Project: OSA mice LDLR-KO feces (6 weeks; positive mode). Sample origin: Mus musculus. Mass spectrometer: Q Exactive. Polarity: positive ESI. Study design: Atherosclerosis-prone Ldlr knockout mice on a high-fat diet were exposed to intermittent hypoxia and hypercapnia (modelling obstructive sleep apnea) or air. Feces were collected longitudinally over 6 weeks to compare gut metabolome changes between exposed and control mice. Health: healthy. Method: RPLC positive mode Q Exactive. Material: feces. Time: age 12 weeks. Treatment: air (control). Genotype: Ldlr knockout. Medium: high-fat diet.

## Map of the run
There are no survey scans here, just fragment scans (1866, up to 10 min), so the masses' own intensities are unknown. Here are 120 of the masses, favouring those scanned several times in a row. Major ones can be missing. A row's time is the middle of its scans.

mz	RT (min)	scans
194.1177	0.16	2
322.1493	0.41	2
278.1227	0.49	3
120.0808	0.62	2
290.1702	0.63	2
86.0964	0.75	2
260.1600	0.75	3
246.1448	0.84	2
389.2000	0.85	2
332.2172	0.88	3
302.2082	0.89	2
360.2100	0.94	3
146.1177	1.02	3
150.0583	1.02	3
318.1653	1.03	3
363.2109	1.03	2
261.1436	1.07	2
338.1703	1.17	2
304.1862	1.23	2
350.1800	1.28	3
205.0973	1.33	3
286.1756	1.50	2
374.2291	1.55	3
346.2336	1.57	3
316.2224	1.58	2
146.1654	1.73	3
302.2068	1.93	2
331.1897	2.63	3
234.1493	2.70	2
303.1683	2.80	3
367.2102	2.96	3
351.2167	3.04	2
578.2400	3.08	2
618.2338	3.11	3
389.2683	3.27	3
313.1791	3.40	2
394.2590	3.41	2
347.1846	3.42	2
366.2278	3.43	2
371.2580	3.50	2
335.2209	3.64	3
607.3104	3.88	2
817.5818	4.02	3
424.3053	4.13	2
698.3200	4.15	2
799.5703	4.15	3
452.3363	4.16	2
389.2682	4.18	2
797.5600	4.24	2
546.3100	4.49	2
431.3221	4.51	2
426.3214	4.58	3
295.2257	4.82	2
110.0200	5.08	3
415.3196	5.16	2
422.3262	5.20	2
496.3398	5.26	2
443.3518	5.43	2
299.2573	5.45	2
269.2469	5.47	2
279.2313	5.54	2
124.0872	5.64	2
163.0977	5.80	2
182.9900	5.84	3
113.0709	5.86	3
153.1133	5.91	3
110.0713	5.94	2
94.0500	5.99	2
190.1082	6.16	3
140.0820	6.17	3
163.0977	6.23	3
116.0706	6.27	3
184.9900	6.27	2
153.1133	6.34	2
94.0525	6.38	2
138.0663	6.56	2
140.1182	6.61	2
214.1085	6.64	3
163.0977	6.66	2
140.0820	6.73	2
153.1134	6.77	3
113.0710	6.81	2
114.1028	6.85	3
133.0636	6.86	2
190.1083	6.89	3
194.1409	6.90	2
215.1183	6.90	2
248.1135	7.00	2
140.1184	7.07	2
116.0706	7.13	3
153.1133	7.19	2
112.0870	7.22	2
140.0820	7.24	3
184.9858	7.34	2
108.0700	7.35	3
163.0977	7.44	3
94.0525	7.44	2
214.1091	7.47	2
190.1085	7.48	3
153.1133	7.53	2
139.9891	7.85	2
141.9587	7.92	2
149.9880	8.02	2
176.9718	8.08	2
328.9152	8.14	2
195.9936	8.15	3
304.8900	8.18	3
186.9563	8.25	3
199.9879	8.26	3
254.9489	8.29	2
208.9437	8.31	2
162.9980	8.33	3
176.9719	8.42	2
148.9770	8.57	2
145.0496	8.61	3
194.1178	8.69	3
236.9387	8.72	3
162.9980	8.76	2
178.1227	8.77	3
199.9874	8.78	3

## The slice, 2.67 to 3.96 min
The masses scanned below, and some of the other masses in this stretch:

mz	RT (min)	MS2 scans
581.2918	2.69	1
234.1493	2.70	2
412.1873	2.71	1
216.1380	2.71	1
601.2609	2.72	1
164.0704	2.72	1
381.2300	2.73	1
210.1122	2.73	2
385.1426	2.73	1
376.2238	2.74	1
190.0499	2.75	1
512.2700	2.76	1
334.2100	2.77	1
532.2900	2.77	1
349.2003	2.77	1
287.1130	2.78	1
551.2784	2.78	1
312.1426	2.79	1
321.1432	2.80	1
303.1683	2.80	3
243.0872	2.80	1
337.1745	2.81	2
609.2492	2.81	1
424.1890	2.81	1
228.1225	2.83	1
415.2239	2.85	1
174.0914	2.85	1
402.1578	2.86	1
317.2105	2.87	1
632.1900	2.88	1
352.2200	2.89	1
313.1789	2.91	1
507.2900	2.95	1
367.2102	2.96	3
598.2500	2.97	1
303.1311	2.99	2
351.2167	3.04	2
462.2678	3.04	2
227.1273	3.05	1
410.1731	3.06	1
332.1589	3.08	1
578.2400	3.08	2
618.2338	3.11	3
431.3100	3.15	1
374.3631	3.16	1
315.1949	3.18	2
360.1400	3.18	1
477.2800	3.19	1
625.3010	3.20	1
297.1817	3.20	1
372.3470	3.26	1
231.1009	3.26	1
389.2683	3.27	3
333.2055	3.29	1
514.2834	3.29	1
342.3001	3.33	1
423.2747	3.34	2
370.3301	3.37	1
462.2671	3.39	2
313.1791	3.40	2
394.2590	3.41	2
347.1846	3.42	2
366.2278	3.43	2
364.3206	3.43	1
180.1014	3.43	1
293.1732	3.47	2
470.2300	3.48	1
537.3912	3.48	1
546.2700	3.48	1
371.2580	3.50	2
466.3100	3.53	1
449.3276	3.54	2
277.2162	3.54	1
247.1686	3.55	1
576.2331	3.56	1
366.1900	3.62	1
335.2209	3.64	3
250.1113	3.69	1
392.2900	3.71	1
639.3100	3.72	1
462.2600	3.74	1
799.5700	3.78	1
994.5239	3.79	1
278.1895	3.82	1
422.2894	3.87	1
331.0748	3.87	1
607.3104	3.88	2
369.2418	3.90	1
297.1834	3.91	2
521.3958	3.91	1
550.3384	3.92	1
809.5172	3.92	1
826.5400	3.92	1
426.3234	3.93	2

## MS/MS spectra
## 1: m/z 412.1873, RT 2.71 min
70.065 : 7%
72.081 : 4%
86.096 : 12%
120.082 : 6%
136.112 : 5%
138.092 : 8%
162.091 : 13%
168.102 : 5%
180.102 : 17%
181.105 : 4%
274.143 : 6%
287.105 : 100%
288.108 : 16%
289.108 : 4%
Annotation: Ion formula probably C20H27N3NaO5+. Another ion of the same compound would help confirm this. Estimated probability 0.54.
Peak formulas, by exact mass:
70.065 = C4H8N+
72.081 = C4H10N+
86.096 = C5H12N+
136.112 = C9H14N+
138.092 = C8H12NO+
162.091 = C10H12NO+
168.102 = C9H14NO2+
180.102 = C10H14NO2+

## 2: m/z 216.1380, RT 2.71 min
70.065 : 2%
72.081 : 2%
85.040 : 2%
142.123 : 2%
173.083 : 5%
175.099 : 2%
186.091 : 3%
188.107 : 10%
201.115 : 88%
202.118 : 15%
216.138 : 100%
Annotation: C14H18NO+; most likely C14H17NO as [M+H]+. No structure assigned. Estimated probability 0.89.
Peak formulas, by exact mass:
188.107 = C12H14NO+
216.138 = C14H18NO+ precursor
Structure candidates for C14H17NO [M+H]+, most likely first:
6-methoxy-4a-methyl-1,2,3,4-tetrahydrocarbazole, COc1ccc2c(c1)C1(C)CCCCC1=N2 6%
7-methoxy-9-methyl-1,2,3,4-tetrahydrocarbazole, COc1ccc2c3c(n(C)c2c1)CCCC3 5%
8-methoxy-5-methyl-2,3,4,9-tetrahydro-1H-carbazole, COc1ccc(C)c2c3c([nH]c12)CCCC3 5%
COc1cc2c3c(c1)c(C)c(C)n3CCC2 4%
8-methoxy-9-methyl-1,2,3,4-tetrahydrocarbazole, COc1cccc2c3c(n(C)c12)CCCC3 4%
something else 76%

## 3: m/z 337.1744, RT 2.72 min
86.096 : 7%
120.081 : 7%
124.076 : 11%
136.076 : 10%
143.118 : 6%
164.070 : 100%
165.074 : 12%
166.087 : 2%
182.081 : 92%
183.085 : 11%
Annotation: Ion formula probably C17H25N2O5+. Another ion of the same compound would help confirm this. Estimated probability 0.87.
Peak formulas, by exact mass:
86.096 = C5H12N+
120.081 = C8H10N+
124.076 = C7H10NO+
136.076 = C8H10NO+
143.118 = C7H15N2O+
164.070 = C9H10NO2+
182.081 = C9H12NO3+

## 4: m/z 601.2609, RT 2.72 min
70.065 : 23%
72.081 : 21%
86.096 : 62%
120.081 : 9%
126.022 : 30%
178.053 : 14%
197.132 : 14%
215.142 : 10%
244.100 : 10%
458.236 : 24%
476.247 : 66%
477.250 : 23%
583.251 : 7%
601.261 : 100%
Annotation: Precursor loses H2O to 583.251. Small ions: 120.081 C8H10N+, 86.096 C5H12N+, 72.081 C4H10N+, 70.065 C4H8N+.

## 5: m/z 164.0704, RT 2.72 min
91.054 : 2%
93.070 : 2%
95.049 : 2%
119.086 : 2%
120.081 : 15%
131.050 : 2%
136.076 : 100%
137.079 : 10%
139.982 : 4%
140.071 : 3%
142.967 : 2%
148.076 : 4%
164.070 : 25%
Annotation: [M+H-H2O]+ of C9H11NO3; a weak lead is Tyrosine, NC(Cc1ccc(O)cc1)C(=O)O or something close to it. Estimated probability 0.58.
Peak formulas, by exact mass:
120.081 = C8H10N+
136.076 = C8H10NO+
164.070 = C9H10NO2+ precursor
Structure candidates for C9H11NO3 [M+H-H2O]+, most likely first:
Tyrosine, NC(Cc1ccc(O)cc1)C(=O)O 7%
3-Hydroxyphenylalanine, NC(Cc1cccc(O)c1)C(=O)O 3%
something else 90%

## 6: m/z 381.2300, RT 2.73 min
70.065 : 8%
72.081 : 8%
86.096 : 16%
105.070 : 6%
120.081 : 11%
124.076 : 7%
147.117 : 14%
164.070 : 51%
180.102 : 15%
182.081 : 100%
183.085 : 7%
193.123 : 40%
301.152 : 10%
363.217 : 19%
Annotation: Small ions: 147.117 C11H15+, 120.081 C8H10N+, 105.070 C8H9+, 86.096 C5H12N+, 72.081 C4H10N+, 70.065 C4H8N+. Ranked ion formulas (unconfirmed): C22H29N4O2+ 0.17; C21H34ClN2O2+ 0.11.

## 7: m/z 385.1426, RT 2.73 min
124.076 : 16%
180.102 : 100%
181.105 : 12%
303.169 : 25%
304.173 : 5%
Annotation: Ranked ion formulas (unconfirmed): C17H25N2O6S+ 0.21.

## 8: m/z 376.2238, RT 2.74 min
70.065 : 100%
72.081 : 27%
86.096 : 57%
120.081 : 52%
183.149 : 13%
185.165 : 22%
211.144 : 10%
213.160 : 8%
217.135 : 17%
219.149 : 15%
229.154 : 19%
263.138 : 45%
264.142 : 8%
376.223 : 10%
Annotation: C20H30N3O4+; most likely C20H29N3O4 as [M+H]+. No structure assigned. Estimated probability 0.74.
Peak formulas, by exact mass:
70.065 = C4H8N+
72.081 = C4H10N+
86.096 = C5H12N+
120.081 = C8H10N+
183.149 = C10H19N2O+
185.165 = C10H21N2O+
211.144 = C11H19N2O2+
213.160 = C11H21N2O2+
217.135 = C13H17N2O+
219.149 = C13H19N2O+
229.154 = C11H21N2O3+
263.138 = C14H19N2O3+
376.223 = C20H30N3O4+ precursor

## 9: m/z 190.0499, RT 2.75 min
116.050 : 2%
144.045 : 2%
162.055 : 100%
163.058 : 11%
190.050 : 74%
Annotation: [M+H]+ of C10H7NO3, probably Kynurenic acid, O=C(O)c1cc(=O)c2ccccc2[nH]1. Estimated probability 0.79.
Peak formulas, by exact mass:
162.055 = C9H8NO2+
190.050 = C10H8NO3+ precursor
Structure candidates for C10H7NO3 [M+H]+, most likely first:
Kynurenic acid, O=C(O)c1cc(=O)c2ccccc2[nH]1 79%
8-hydroxy-2-quinolinecarboxylic acid, O=C(O)c1ccc2cccc(O)c2n1 5%
something else 16%

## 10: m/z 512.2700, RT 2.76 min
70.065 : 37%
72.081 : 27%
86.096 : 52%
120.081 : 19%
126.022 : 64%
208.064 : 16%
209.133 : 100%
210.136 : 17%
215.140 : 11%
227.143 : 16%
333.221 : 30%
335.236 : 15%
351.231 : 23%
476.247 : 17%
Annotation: Ion formula probably C26H42NO7S+. Estimated probability 0.78. Class: Steroids and steroid derivatives.
Peak formulas, by exact mass:
70.065 = C4H8N+
72.081 = C4H10N+
86.096 = C5H12N+
120.081 = C8H10N+
126.022 = C2H8NO3S+
208.064 = C7H14NO4S+
209.133 = C16H17+
227.143 = C16H19O+
333.221 = C24H29O+
335.236 = C24H31O+
351.231 = C24H31O2+
476.247 = C26H38NO5S+

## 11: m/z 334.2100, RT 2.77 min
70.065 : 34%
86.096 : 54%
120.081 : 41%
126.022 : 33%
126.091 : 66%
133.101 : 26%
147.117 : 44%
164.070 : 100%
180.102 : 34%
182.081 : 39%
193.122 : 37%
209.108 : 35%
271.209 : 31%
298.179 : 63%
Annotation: Small ions: 147.117 C11H15+, 133.101 C10H13+, 120.081 C8H10N+, 86.096 C5H12N+, 70.065 C4H8N+.

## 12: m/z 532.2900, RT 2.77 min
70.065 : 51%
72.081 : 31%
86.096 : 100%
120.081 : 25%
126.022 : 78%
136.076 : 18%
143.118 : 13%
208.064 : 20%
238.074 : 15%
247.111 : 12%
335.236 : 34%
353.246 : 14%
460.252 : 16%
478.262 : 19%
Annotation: C26H46NO8S+; most likely C26H45NO8S as [M+H]+. No structure assigned. Estimated probability 0.89.
Peak formulas, by exact mass:
70.065 = C4H8N+
72.081 = C4H10N+
86.096 = C5H12N+
120.081 = C8H10N+
126.022 = C2H8NO3S+
136.076 = C8H10NO+
208.064 = C7H14NO4S+
238.074 = C8H16NO5S+
247.111 = C18H15O+
335.236 = C24H31O+
353.246 = C24H33O2+
460.252 = C26H38NO4S+
478.262 = C26H40NO5S+
Structure candidates for C26H45NO8S [M+H]+, most likely first:
CC(CCC(=O)NCCS(=O)(=O)O)C1CCC2(O)C3C(O)CC4CC(O)CC(O)C4(C)C3CCC12C 4%
CC(CCC(=O)NCCS(=O)(=O)O)C1CCC2C3C(O)C(O)C4CC(O)CCC4(C)C3CC(O)C12C (in silico) 3%
CC(CCC(=O)NCCS(=O)(=O)O)C1C(O)CC2C3C(O)C(O)C4CC(O)CCC4(C)C3CCC21C (in silico) 3%
something else 90%

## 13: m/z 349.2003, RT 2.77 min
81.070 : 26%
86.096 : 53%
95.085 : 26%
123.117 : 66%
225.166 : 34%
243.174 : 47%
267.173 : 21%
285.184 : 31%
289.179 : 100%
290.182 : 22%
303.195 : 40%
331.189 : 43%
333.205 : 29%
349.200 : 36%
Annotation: Precursor loses H2O to 331.189, CH2O2 to 303.195, C2H4O2 to 289.179, CH2O2 + H2O to 285.184. Small ions: 123.117 C9H15+, 95.085 C7H11+, 86.096 C5H12N+, 81.070 C6H9+.

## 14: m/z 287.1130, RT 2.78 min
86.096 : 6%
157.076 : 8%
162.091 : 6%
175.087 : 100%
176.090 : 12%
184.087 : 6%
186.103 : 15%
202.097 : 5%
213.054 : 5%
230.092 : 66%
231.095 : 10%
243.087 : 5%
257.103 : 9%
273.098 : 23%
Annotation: Ion formula probably C14H15N4O3+. Estimated probability 0.88.
Peak formulas, by exact mass:
157.076 = C10H9N2+
162.091 = C10H12NO+
175.087 = C10H11N2O+
184.087 = C11H10N3+
186.103 = C11H12N3+
202.097 = C11H12N3O+
230.092 = C12H12N3O2+
243.087 = C12H11N4O2+
257.103 = C13H13N4O2+
273.098 = C13H13N4O3+

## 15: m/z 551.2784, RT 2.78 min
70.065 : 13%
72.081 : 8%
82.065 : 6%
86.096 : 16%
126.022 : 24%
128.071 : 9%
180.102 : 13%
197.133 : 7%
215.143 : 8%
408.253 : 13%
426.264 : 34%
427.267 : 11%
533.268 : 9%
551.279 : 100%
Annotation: Precursor loses H2O to 533.268. Small ions: 86.096 C5H12N+, 82.065 C5H8N+, 72.081 C4H10N+, 70.065 C4H8N+. Ranked ion formulas (unconfirmed): C28H43N2O7S+ 0.20.

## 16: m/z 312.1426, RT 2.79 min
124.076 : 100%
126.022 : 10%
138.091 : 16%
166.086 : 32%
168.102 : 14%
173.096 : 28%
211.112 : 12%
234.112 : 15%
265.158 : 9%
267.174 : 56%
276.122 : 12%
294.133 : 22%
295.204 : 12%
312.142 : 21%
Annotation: Composition C15H22NO6+; not identified further. A better scan would help confirm this. Estimated probability 0.91.
Peak formulas, by exact mass:
124.076 = C7H10NO+
138.091 = C8H12NO+
166.086 = C9H12NO2+
168.102 = C9H14NO2+
173.096 = C12H13O+
234.112 = C13H16NO3+
276.122 = C15H18NO4+
294.133 = C15H20NO5+
312.142 = C15H22NO6+ precursor
Structure candidates for C15H21NO6 [M+H]+, most likely first:
Domoic acid, CC(=CC=CC(C)C(=O)O)C1CNC(C(=O)O)C1CC(=O)O 11%
something else 89%

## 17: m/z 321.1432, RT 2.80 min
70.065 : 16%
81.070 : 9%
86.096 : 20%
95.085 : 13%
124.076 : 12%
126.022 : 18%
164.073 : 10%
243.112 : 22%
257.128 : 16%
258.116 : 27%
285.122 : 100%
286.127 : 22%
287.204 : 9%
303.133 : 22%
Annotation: C16H21N2O5+; most likely C16H20N2O5 as [M+H]+. No structure assigned. Estimated probability 0.81.
Peak formulas, by exact mass:
70.065 = C4H8N+
81.070 = C6H9+
86.096 = C5H12N+
95.085 = C7H11+
124.076 = C7H10NO+
243.112 = C14H15N2O2+
257.128 = C15H17N2O2+
285.122 = C16H17N2O3+
303.133 = C16H19N2O4+

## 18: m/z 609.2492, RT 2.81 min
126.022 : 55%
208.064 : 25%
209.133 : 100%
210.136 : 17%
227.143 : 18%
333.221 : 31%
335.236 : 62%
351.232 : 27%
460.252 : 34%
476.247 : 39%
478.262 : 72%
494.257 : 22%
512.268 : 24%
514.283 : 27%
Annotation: C26H45N2O10S2+; most likely C26H41NO10S2 as [M+NH4]+. No structure assigned. Estimated probability 0.89.
Peak formulas, by exact mass:
126.022 = C2H8NO3S+
208.064 = C7H14NO4S+
227.143 = C16H19O+
494.257 = C23H44NO6S2+
512.268 = C26H42NO7S+
514.283 = C26H44NO7S+

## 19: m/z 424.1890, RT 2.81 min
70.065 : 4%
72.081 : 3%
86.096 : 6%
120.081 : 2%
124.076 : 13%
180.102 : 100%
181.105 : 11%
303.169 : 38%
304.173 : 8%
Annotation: Small ions: 86.096 C5H12N+. Ranked ion formulas (unconfirmed): C20H30N3O5S+ 0.16.

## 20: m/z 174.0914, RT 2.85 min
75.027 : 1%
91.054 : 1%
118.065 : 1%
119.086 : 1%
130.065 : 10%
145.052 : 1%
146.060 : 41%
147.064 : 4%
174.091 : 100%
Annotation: Composition C11H12NO+; not identified further. Estimated probability 1.00.
Peak formulas, by exact mass:
130.065 = C9H8N+
146.060 = C9H8NO+
174.091 = C11H12NO+ precursor

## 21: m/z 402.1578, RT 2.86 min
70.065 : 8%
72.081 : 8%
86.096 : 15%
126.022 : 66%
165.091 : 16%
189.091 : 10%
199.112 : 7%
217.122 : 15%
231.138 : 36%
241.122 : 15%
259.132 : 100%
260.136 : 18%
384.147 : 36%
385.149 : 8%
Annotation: C18H28NO7S+; most likely C18H27NO7S as [M+H]+. No structure assigned. Estimated probability 0.93.
Peak formulas, by exact mass:
70.065 = C4H8N+
72.081 = C4H10N+
86.096 = C5H12N+
126.022 = C2H8NO3S+
165.091 = C10H13O2+
189.091 = C12H13O2+
199.112 = C14H15O+
217.122 = C14H17O2+
231.138 = C15H19O2+
241.122 = C16H17O2+
259.132 = C16H19O3+
384.147 = C18H26NO6S+
Structure candidates for C18H27NO7S [M+H]+, most likely first:
CC1=C(C)C(=O)C(CCC(C)(O)CCC(=O)NCCS(=O)(=O)O)=C(C)C1=O (in silico) 11%
something else 89%

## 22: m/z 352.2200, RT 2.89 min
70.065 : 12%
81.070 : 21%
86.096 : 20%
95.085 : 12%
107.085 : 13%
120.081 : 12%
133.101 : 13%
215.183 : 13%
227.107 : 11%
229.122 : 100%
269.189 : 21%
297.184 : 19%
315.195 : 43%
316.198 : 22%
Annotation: Precursor loses 2 H2O to 316.198. Small ions: 133.101 C10H13+, 120.081 C8H10N+, 107.085 C8H11+, 95.085 C7H11+, 86.096 C5H12N+, 81.070 C6H9+, 70.065 C4H8N+.

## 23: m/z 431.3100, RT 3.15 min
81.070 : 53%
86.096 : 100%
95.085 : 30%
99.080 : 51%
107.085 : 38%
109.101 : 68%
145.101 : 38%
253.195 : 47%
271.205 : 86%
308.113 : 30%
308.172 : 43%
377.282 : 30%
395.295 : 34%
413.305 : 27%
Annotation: Small ions: 145.101 C11H13+, 109.101 C8H13+, 107.085 C8H11+, 95.085 C7H11+, 86.096 C5H12N+, 81.070 C6H9+. Ranked ion formulas (unconfirmed): C22H43N2O6+ 0.09.

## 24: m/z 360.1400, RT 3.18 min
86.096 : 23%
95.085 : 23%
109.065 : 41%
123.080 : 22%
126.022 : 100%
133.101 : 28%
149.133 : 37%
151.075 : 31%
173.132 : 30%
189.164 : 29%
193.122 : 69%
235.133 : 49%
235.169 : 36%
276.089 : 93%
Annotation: Small ions: 173.132 C13H17+, 149.133 C11H17+, 133.101 C10H13+, 95.085 C7H11+, 86.096 C5H12N+. Ranked ion formulas (unconfirmed): C14H22N3O8+ 0.19.

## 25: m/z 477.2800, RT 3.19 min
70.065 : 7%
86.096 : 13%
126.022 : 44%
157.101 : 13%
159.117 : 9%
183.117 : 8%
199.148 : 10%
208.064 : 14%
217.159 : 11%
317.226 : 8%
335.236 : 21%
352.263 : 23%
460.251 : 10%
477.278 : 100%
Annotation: Precursor loses NH3 to 460.251. Small ions: 159.117 C12H15+, 157.101 C12H13+, 86.096 C5H12N+, 70.065 C4H8N+. Ranked ion formulas (unconfirmed): C23H45N2O4S2+ 0.16; C26H41N2O4S+ 0.12. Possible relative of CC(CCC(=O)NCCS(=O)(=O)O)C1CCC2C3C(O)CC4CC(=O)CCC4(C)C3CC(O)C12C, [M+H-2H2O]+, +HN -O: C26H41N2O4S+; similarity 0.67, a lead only.

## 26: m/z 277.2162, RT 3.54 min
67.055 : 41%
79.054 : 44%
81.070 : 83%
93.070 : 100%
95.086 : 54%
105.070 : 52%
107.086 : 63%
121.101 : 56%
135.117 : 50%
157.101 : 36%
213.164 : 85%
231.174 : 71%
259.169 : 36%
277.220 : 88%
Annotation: Precursor loses C2H6O to 231.174. Small ions: 135.117 C10H15+, 121.101 C9H13+, 107.086 C8H11+, 105.070 C8H9+, 95.086 C7H11+, 93.070 C7H9+, 81.070 C6H9+, 79.054 C6H7+, 67.055 C5H7+.

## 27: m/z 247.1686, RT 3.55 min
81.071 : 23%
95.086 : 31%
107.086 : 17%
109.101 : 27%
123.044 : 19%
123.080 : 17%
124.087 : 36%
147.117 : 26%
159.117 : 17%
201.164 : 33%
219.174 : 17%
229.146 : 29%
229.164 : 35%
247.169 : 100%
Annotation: Composition C16H23O2+; not identified further. Estimated probability 1.00.
Peak formulas, by exact mass:
81.071 = C6H9+
95.086 = C7H11+
107.086 = C8H11+
109.101 = C8H13+
123.044 = C7H7O2+
123.080 = C8H11O+
147.117 = C11H15+
159.117 = C12H15+
201.164 = C15H21+
219.174 = C15H23O+
247.169 = C16H23O2+ precursor

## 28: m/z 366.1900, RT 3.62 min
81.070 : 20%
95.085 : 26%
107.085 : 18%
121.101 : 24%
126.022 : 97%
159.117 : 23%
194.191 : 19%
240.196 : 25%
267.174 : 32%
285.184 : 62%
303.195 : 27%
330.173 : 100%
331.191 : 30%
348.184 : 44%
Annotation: C16H32NO6S+; most likely C16H31NO6S as [M+H]+. No structure assigned. Estimated probability 0.98.
Peak formulas, by exact mass:
81.070 = C6H9+
95.085 = C7H11+
107.085 = C8H11+
121.101 = C9H13+
126.022 = C2H8NO3S+
159.117 = C12H15+
194.191 = C13H24N+
240.196 = C14H26NO2+
330.173 = C16H28NO4S+
348.184 = C16H30NO5S+
Structure candidates for C16H31NO6S [M+H]+, most likely first:
O=C(O)CCCCCCCCCCCCC(=O)NCCS(=O)(=O)O (in silico) 18%
something else 82%

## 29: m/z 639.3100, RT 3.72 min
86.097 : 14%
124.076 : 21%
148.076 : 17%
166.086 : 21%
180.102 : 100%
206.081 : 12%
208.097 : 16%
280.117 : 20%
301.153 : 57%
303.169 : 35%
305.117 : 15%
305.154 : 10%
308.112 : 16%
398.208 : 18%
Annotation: Small ions: 86.097 C5H12N+.

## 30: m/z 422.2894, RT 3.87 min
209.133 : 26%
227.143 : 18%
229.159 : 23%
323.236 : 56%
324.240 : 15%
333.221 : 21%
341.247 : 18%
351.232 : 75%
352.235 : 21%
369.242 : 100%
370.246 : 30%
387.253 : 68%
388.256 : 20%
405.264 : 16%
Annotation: [M+NH4]+ of C24H36O5; a weak lead is 3a-7,12-diketo-cholanic-acid, CC(CCC(=O)O)C1CCC2C3C(=O)CC4CC(O)CCC4(C)C3CC(=O)C12C or something close to it. Estimated probability 0.66.
Peak formulas, by exact mass:
209.133 = C16H17+
227.143 = C16H19O+
229.159 = C16H21O+
323.236 = C23H31O+
333.221 = C24H29O+
341.247 = C23H33O2+
351.232 = C24H31O2+
369.242 = C24H33O3+
387.253 = C24H35O4+
405.264 = C24H37O5+
Structure candidates for C24H36O5 [M+NH4]+, most likely first:
3a-7,12-diketo-cholanic-acid, CC(CCC(=O)O)C1CCC2C3C(=O)CC4CC(O)CCC4(C)C3CC(=O)C12C 34%
3alpha-Hydroxy-1,7-dioxo-5beta-cholan-24-oic Acid, CC(CCC(=O)O)C1CCC2C3C(=O)CC4CC(O)CC(=O)C4(C)C3CCC12C 5%
CC(CCC(=O)O)C1CCC2C3CC(=O)C4CC(=O)CCC4(C)C3CC(O)C12C 3%
something else 58%

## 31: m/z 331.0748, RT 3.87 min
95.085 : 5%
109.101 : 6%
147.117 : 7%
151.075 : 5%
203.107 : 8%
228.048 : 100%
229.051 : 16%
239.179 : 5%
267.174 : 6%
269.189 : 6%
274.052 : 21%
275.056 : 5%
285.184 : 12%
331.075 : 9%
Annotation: Small ions: 109.101 C8H13+. Ranked ion formulas (unconfirmed): C16H15N2O4S+ 0.20.

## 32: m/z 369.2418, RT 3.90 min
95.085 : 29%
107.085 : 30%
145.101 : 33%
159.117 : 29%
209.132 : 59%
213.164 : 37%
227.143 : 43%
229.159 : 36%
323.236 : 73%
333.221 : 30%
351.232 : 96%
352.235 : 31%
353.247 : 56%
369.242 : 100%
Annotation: Comes out with scan 30, and the two masses fit one molecule, C24H36O5, as [M+NH4]+ there and [M+H-2H2O]+ here. That would make the ion C24H33O3+.
Peak formulas, by exact mass:
95.085 = C7H11+
107.085 = C8H11+
145.101 = C11H13+
159.117 = C12H15+
209.132 = C16H17+
213.164 = C16H21+
227.143 = C16H19O+
229.159 = C16H21O+
323.236 = C23H31O+
333.221 = C24H29O+
351.232 = C24H31O2+
369.242 = C24H33O3+ precursor

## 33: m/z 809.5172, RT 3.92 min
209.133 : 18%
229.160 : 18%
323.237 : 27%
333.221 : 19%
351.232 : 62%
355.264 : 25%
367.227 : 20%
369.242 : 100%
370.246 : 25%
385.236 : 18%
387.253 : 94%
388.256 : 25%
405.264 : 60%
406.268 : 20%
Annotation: Appears at about the same time as scan 30, and together they fit one molecule, C24H36O5, as [M+NH4]+ there and [2M+H]+ here. From this scan alone: The ion at 405.264 would be the monomer if this is a proton-bound dimer.

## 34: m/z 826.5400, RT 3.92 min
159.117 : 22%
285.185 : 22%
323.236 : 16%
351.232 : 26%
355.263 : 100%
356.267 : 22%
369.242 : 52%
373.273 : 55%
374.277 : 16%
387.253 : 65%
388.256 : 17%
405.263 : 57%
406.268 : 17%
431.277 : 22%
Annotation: Comes out with scan 30, and the two masses fit one molecule, C24H36O5, as [M+NH4]+ there and [2M+NH4]+ here. So this ion is probably C48H76NO10+.
Peak formulas, by exact mass:
159.117 = C12H15+
285.185 = C19H25O2+
323.236 = C23H31O+
351.232 = C24H31O2+
355.263 = C24H35O2+
369.242 = C24H33O3+
373.273 = C24H37O3+
387.253 = C24H35O4+
405.263 = C24H37O5+

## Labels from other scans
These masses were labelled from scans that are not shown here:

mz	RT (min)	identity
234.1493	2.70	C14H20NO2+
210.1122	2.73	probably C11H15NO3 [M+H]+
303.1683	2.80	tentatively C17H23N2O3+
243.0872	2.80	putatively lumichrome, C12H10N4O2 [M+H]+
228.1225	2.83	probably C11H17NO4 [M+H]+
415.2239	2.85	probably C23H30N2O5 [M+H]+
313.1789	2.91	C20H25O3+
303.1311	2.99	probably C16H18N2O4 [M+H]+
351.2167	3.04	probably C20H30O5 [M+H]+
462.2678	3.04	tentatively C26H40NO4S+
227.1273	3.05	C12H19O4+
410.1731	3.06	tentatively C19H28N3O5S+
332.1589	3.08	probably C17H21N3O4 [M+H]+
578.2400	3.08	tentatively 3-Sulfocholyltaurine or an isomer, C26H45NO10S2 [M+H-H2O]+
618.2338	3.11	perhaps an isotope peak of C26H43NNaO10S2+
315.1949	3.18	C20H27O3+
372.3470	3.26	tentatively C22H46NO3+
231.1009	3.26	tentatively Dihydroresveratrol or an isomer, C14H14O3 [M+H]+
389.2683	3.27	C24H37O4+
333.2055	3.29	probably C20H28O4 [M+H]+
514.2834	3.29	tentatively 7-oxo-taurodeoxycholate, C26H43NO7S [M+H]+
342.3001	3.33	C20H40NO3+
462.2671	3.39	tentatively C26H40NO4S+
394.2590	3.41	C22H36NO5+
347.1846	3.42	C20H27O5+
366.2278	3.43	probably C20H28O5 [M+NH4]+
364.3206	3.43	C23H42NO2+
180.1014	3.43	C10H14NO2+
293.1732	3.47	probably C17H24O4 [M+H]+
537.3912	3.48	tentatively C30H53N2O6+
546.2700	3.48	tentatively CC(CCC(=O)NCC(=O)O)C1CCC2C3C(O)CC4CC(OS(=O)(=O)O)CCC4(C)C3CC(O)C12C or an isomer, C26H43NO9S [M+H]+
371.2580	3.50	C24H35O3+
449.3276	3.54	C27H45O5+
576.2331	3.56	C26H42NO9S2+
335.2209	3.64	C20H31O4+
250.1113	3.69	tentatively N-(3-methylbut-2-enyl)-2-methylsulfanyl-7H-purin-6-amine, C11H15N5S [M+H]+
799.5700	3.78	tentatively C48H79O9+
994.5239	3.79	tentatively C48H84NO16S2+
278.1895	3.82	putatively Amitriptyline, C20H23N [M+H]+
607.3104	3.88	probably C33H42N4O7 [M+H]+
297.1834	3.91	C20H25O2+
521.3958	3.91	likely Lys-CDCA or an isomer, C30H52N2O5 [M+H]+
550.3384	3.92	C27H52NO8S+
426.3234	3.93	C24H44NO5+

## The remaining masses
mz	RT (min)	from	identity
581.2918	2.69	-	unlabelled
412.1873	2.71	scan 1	tentatively C20H27N3NaO5+
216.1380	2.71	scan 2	probably C14H17NO [M+H]+
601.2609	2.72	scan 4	unlabelled
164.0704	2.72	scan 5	tentatively Tyrosine or an isomer, C9H11NO3 [M+H-H2O]+
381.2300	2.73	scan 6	unlabelled
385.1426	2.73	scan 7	unlabelled
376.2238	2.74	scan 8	probably C20H29N3O4 [M+H]+
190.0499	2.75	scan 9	likely Kynurenic acid, C10H7NO3 [M+H]+
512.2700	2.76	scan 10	tentatively C26H42NO7S+
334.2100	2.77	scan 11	unlabelled
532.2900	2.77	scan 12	probably C26H45NO8S [M+H]+
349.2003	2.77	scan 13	unlabelled
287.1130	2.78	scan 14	tentatively C14H15N4O3+
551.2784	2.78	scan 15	unlabelled
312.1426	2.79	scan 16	probably C15H22NO6+
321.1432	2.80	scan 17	probably C16H20N2O5 [M+H]+
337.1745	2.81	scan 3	tentatively C17H25N2O5+
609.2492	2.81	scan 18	probably C26H41NO10S2 [M+NH4]+
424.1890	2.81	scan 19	unlabelled
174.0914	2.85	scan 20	C11H12NO+
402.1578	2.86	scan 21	probably C18H27NO7S [M+H]+
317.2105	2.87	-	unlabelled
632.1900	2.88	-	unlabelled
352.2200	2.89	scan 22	unlabelled
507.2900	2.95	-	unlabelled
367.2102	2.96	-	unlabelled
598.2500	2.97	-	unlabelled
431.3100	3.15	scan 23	unlabelled
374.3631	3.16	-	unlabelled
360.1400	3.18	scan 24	unlabelled
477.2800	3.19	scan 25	unlabelled
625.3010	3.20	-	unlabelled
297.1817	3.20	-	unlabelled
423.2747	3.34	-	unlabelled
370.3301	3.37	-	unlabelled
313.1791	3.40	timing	probably [M+H-2H2O]+ of the molecule that gives 366.2278 (C20H28O5)
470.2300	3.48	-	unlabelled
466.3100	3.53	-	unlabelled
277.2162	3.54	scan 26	unlabelled
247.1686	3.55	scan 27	C16H23O2+
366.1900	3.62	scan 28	probably C16H31NO6S [M+H]+
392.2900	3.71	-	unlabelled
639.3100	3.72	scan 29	unlabelled
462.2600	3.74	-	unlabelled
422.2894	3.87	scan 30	tentatively 3a-7,12-diketo-cholanic-acid or an isomer, C24H36O5 [M+NH4]+
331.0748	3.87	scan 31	unlabelled
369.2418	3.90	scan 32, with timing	probably [M+H-2H2O]+ of the molecule that gives 422.2894 (tentatively 3a-7,12-diketo-cholanic-acid or an isomer)
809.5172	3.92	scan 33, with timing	probably [2M+H]+ of the molecule that gives 422.2894 (tentatively 3a-7,12-diketo-cholanic-acid or an isomer)
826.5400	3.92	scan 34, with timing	probably [2M+NH4]+ of the molecule that gives 422.2894 (tentatively 3a-7,12-diketo-cholanic-acid or an isomer)

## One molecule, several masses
- At 3.43 min, 2 masses probably come from one molecule, C20H28O5: 366.2278 [M+NH4]+ and 313.1791 [M+H-2H2O]+.
- At 3.87 min, 4 masses probably come from one molecule, tentatively 3a-7,12-diketo-cholanic-acid or an isomer (C24H36O5): 422.2894 [M+NH4]+, 369.2418 [M+H-2H2O]+, 809.5172 [2M+H]+ and 826.5400 [2M+NH4]+.